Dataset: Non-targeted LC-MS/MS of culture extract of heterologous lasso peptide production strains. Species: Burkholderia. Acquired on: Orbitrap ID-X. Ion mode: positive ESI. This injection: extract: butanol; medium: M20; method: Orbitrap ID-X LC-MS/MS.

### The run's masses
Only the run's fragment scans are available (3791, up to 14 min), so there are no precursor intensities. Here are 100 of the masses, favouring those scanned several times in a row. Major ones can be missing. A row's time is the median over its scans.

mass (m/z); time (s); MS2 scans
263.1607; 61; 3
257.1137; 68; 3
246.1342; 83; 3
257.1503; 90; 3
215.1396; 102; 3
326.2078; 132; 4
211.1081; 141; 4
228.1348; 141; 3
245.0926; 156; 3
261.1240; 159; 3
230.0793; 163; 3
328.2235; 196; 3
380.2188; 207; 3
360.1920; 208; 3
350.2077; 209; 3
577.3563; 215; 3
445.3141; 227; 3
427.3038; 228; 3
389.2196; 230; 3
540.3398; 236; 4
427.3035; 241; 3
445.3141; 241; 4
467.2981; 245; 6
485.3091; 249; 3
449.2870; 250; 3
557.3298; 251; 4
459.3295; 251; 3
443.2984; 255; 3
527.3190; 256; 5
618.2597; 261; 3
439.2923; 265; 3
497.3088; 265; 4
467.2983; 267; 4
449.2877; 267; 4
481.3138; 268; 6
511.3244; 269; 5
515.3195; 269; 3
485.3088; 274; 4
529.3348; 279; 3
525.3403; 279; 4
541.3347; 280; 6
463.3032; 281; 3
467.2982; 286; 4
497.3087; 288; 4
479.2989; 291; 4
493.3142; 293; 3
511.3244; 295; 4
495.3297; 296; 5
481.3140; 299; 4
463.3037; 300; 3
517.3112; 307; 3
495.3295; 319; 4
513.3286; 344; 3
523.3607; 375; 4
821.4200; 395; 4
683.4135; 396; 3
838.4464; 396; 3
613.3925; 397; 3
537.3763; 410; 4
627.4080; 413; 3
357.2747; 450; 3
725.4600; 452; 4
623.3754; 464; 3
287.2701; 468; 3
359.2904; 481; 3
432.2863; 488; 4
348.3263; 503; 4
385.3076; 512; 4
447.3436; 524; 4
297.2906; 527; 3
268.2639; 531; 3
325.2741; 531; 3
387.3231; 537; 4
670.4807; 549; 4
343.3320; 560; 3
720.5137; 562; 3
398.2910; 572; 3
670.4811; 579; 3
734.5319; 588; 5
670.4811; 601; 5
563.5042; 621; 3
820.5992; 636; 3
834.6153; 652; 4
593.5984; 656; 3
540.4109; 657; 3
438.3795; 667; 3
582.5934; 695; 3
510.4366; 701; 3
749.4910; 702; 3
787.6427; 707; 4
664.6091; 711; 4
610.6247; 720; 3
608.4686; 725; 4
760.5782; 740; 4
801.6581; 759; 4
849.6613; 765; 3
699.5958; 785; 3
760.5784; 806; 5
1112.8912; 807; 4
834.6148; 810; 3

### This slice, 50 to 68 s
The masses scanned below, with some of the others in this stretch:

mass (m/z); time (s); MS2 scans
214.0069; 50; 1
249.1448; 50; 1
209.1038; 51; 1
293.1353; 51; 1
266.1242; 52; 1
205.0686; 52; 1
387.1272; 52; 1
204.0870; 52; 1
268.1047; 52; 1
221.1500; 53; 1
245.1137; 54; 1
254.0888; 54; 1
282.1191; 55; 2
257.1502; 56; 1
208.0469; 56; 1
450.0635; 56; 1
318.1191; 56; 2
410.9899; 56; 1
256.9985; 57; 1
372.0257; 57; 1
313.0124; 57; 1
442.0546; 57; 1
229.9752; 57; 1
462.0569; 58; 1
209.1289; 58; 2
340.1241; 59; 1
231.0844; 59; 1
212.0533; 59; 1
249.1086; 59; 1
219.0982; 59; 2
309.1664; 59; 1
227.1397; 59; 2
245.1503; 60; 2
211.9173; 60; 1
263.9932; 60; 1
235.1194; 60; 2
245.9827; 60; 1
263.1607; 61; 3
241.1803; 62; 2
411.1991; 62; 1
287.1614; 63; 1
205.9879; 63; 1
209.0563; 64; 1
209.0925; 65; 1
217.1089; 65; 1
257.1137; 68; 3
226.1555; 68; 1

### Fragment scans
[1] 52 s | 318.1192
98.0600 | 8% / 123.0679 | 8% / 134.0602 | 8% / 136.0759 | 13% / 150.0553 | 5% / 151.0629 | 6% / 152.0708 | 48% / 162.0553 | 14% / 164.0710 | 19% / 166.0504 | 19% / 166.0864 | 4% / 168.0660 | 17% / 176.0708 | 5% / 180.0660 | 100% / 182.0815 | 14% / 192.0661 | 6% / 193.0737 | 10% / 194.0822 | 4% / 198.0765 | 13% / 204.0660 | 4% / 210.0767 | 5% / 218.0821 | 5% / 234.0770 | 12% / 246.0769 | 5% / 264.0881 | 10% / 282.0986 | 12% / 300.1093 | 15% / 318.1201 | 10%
Fragments: 182.0815 C9H12NO3+, 180.0660 C9H10NO3+, 168.0660 C8H10NO3+, 166.0504 C8H8NO3+, 164.0710 C9H10NO2+, 152.0708 C8H10NO2+. The ion is C13H20NO8+.

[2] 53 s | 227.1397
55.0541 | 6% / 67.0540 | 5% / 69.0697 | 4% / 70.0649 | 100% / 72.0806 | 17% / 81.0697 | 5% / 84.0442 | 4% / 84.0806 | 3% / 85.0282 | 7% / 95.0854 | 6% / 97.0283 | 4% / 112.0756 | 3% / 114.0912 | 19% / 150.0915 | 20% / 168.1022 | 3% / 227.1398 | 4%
Assigned ions: 150.0915 C9H12NO+, 114.0912 C6H12NO+, 95.0854 C7H11+, 85.0282 C4H5O2+, 72.0806 C4H10N+, 70.0649 C4H8N+. Ion C11H19N2O3+, likely [M+H]+ of C11H18N2O3; structure open.

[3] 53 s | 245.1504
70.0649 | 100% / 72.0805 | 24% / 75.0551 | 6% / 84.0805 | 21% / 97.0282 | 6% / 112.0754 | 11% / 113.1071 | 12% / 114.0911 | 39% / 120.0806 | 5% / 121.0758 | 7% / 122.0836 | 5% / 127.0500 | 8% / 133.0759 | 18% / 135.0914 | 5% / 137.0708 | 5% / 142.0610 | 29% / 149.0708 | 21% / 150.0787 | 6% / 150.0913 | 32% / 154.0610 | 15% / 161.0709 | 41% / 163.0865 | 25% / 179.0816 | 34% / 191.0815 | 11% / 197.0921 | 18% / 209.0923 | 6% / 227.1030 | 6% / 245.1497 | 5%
Peaks explained: 179.0816 C9H11N2O2+, 163.0865 C9H11N2O+, 161.0709 C9H9N2O+, 150.0913 C9H12NO+, 114.0911 C6H12NO+, 70.0649 C4H8N+. The ion is C11H21N2O4+.

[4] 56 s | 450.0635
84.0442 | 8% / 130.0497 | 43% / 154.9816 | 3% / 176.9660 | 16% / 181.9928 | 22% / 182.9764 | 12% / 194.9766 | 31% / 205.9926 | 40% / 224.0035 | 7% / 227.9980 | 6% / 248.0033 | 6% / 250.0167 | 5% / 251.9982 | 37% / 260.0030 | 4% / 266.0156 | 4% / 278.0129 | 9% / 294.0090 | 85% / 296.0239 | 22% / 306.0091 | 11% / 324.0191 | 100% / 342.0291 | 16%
Ranked ion formulas (unconfirmed): C14H16N3O14+, score 0.51. If right, neutral C14H15N3O14, [M+H]+. Under C14H16N3O14+: assigned product ions: 324.0191 C9H10NO12+, 294.0090 C8H8NO11+.

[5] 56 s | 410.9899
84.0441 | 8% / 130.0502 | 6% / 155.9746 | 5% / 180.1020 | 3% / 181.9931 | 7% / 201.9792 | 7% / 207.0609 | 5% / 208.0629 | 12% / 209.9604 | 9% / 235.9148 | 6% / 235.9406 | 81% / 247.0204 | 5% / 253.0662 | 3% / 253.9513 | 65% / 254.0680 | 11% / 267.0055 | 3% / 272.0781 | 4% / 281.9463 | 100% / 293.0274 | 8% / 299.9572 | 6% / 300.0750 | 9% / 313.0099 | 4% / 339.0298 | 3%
Reads as inorganic or metal-containing ion.

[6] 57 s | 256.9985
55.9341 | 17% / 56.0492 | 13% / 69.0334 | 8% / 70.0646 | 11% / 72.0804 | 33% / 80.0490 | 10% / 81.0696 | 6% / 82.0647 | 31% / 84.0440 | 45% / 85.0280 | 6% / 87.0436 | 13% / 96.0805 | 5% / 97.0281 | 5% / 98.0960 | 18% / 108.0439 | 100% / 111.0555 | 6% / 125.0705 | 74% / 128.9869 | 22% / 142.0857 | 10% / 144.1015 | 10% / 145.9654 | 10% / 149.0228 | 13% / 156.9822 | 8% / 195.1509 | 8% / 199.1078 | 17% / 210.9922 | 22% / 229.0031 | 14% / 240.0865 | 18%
Neutral losses: CO to 229.0031, CH2O2 to 210.9922. Small ions: 56.0492 C3H6N+.

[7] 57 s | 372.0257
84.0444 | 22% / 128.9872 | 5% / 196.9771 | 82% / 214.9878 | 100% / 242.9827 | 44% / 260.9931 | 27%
Reads as inorganic or metal-containing ion.

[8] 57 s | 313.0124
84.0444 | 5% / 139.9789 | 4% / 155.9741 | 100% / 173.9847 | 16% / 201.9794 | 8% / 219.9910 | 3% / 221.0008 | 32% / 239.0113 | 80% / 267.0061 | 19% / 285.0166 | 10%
Neutral losses: CO to 285.0166, CH2O2 to 267.0061, C2H2O3 to 239.0113.

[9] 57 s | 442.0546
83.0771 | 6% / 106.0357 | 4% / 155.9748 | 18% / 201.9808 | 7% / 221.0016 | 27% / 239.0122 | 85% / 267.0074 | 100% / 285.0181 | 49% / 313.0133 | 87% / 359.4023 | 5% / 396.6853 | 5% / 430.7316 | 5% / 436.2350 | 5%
Unknown.

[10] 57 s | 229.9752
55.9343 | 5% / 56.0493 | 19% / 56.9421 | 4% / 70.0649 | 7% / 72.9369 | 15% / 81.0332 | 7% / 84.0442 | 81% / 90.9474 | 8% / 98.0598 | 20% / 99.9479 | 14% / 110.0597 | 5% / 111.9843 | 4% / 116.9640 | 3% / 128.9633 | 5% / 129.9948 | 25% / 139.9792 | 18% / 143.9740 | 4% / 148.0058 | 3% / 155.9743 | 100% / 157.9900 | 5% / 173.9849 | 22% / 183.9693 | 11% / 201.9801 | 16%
Likely iron adduct ion: FeC6H8NO5+.

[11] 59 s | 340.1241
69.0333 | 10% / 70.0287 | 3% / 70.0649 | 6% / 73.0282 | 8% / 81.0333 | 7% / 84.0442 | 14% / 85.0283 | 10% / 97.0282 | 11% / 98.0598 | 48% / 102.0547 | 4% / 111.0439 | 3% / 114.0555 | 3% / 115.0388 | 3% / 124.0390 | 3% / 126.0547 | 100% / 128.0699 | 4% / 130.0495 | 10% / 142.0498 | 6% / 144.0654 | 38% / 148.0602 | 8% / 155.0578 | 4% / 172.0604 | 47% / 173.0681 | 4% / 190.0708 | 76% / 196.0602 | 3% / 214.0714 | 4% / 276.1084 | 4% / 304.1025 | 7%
Peaks explained: 190.0708 C7H12NO5+, 172.0604 C7H10NO4+, 144.0654 C6H10NO3+, 126.0547 C6H8NO2+, 98.0598 C5H8NO+, 84.0442 C4H6NO+. Ion C12H22NO10+, likely [M+H]+ of C12H21NO10; structure open.

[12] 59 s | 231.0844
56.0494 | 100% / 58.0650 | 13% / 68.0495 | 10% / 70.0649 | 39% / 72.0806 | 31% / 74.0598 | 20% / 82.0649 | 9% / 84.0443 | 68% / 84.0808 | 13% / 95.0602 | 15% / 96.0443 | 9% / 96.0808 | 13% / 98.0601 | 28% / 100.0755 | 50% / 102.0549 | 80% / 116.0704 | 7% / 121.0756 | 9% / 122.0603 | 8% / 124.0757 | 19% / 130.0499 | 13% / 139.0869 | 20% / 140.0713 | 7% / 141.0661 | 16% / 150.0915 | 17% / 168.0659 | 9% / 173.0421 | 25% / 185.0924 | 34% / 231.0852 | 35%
Small ions: 102.0549 C4H8NO2+, 100.0755 C5H10NO+, 84.0443 C4H6NO+, 70.0649 C4H8N+, 56.0494 C3H6N+. Ranked ion formulas (unconfirmed): C6H11N6O4+, score 0.13.

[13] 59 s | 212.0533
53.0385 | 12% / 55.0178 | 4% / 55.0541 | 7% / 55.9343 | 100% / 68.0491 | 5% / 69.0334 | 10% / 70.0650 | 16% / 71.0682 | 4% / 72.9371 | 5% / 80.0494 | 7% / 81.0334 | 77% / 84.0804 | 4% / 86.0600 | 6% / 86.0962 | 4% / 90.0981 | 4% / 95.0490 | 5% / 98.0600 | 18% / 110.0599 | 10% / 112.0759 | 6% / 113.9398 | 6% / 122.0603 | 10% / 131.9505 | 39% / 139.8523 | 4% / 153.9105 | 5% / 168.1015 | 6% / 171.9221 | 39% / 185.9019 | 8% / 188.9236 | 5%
Small ions: 110.0599 C6H8NO+, 98.0600 C5H8NO+, 81.0334 C5H5O+, 70.0650 C4H8N+, 53.0385 C4H5+.

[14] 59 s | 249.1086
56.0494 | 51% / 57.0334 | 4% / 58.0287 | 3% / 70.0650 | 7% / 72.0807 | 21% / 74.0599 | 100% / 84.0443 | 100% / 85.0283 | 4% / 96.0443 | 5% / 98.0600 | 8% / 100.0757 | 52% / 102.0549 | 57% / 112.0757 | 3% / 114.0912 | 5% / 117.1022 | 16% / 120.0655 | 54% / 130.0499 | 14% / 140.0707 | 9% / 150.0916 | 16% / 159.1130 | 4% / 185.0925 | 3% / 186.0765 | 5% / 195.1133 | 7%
Neutral losses: C5H7NO3 to 120.0655. Fragment formulas: 120.0655 C4H10NO3+, 102.0549 C4H8NO2+, 100.0757 C5H10NO+, 84.0443 C4H6NO+, 74.0599 C3H8NO+, 56.0494 C3H6N+. Likely gamma-glutamylthreonine, CC(O)C(NC(=O)CCC(N)C(=O)O)C(=O)O (C9H16N2O6, [M+H]+).
Possible structures for C9H16N2O6 [M+H]+ (probability):
  gamma-glutamylthreonine, CC(O)C(NC(=O)CCC(N)C(=O)O)C(=O)O 0.74
  not listed 0.26

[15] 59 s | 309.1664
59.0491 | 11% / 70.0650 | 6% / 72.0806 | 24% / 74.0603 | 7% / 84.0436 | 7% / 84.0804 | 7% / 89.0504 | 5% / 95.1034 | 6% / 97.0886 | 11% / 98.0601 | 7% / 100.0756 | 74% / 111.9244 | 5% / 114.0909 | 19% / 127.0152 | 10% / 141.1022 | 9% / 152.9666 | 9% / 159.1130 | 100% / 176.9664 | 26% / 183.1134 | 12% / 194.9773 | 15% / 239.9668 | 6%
Small ions: 159.1130 C7H15N2O2+, 141.1022 C7H13N2O+, 100.0756 C5H10NO+, 72.0806 C4H10N+, 59.0491 C3H7O+. Ranked ion formulas (unconfirmed): C12H25N2O7+, score 0.38.

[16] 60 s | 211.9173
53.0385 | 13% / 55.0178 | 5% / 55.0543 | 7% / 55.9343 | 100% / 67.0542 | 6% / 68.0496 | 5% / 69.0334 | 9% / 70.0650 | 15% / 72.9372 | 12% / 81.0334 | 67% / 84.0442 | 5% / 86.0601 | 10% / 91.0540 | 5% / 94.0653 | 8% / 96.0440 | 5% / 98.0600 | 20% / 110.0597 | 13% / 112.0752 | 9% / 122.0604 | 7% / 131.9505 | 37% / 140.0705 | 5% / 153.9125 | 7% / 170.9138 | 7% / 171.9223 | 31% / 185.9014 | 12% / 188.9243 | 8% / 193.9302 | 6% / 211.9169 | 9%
Likely iron adduct ion: FeC3H5O5Cl+.

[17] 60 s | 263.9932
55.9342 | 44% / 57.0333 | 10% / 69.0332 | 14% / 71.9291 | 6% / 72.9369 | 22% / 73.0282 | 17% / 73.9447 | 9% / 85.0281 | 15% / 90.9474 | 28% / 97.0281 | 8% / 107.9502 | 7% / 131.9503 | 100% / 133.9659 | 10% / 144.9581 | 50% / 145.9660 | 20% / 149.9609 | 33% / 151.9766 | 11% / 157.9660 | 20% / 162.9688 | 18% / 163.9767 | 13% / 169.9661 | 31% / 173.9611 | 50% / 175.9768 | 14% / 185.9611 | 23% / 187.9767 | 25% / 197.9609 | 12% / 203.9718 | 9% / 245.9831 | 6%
Reads as inorganic or metal-containing ion.

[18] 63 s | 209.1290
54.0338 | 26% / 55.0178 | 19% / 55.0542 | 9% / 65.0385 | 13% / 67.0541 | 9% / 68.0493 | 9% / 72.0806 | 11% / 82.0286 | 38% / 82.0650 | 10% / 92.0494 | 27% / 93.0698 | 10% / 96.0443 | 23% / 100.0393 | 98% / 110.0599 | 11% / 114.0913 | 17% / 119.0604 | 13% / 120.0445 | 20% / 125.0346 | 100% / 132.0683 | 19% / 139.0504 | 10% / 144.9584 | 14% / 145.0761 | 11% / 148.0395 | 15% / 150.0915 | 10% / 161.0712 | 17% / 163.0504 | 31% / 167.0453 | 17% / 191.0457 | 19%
The ion is C11H17N2O2+. This scan alone may not settle the call.

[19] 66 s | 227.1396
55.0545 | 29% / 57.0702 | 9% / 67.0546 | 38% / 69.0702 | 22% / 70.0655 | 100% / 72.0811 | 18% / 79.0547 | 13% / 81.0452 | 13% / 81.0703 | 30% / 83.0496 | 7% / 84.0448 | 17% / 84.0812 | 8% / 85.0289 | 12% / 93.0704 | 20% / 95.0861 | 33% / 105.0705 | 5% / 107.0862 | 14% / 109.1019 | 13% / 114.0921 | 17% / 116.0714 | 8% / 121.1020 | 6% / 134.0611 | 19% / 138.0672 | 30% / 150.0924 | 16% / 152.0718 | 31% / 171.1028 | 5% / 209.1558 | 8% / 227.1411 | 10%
Assigned product ions: 95.0861 C7H11+, 70.0655 C4H8N+, 67.0546 C5H7+. Best ion formula, uncertain: C11H19N2O3+.
Possible structures for C11H18N2O3 [M+H]+ (probability):
  pentobarbital, CCCC(C)C1(CC)C(=O)NC(=O)NC1=O 0.25
  not listed 0.75

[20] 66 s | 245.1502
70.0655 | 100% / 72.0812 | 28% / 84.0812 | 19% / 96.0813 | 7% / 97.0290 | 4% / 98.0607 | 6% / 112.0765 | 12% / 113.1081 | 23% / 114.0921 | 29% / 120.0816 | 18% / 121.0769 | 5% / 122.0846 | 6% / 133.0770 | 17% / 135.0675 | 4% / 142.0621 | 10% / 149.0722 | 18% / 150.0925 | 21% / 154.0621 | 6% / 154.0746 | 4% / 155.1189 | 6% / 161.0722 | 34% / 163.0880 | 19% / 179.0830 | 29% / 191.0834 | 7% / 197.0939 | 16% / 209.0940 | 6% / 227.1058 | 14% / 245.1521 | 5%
The ion is C11H21N2O4+. Another ion of the same compound would help confirm this.

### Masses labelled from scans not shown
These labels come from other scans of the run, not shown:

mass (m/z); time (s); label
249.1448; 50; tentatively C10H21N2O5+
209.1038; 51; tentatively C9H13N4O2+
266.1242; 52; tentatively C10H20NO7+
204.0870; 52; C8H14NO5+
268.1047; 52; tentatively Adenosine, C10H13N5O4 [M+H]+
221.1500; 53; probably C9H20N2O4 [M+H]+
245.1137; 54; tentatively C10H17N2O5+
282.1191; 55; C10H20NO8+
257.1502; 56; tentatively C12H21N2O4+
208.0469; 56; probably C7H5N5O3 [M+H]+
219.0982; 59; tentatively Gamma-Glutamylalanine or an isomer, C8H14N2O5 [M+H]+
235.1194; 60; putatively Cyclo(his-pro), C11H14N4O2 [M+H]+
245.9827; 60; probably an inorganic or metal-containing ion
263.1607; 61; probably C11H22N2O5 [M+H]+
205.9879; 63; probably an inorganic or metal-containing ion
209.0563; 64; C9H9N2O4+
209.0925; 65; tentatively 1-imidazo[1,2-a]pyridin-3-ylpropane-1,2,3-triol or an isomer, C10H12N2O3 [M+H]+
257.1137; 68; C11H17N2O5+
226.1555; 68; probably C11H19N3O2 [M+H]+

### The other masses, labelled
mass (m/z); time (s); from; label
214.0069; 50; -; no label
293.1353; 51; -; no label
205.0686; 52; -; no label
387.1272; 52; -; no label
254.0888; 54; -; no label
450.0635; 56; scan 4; no label
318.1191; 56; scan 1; C13H20NO8+
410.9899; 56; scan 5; probably an inorganic or metal-containing ion
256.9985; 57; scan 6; no label
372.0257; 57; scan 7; probably an inorganic or metal-containing ion
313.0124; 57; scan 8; no label
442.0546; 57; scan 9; no label
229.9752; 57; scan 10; probably an iron adduct ion
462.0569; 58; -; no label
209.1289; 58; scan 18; probably C11H17N2O2+
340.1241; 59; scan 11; probably C12H21NO10 [M+H]+
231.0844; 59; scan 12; no label
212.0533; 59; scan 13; no label
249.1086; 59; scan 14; likely gamma-glutamylthreonine, C9H16N2O6 [M+H]+
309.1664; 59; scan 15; no label
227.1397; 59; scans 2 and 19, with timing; probably [M+H-2H2O]+ of the molecule that gives 263.1607 (C11H22N2O5)
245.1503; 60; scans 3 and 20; C11H21N2O4+
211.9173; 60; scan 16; probably an iron adduct ion
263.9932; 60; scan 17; probably an inorganic or metal-containing ion
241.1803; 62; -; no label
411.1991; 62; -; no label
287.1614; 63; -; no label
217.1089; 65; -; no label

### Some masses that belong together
- At 61 s, 2 masses probably come from one molecule, C11H22N2O5: 263.1607 [M+H]+ and 227.1397 [M+H-2H2O]+.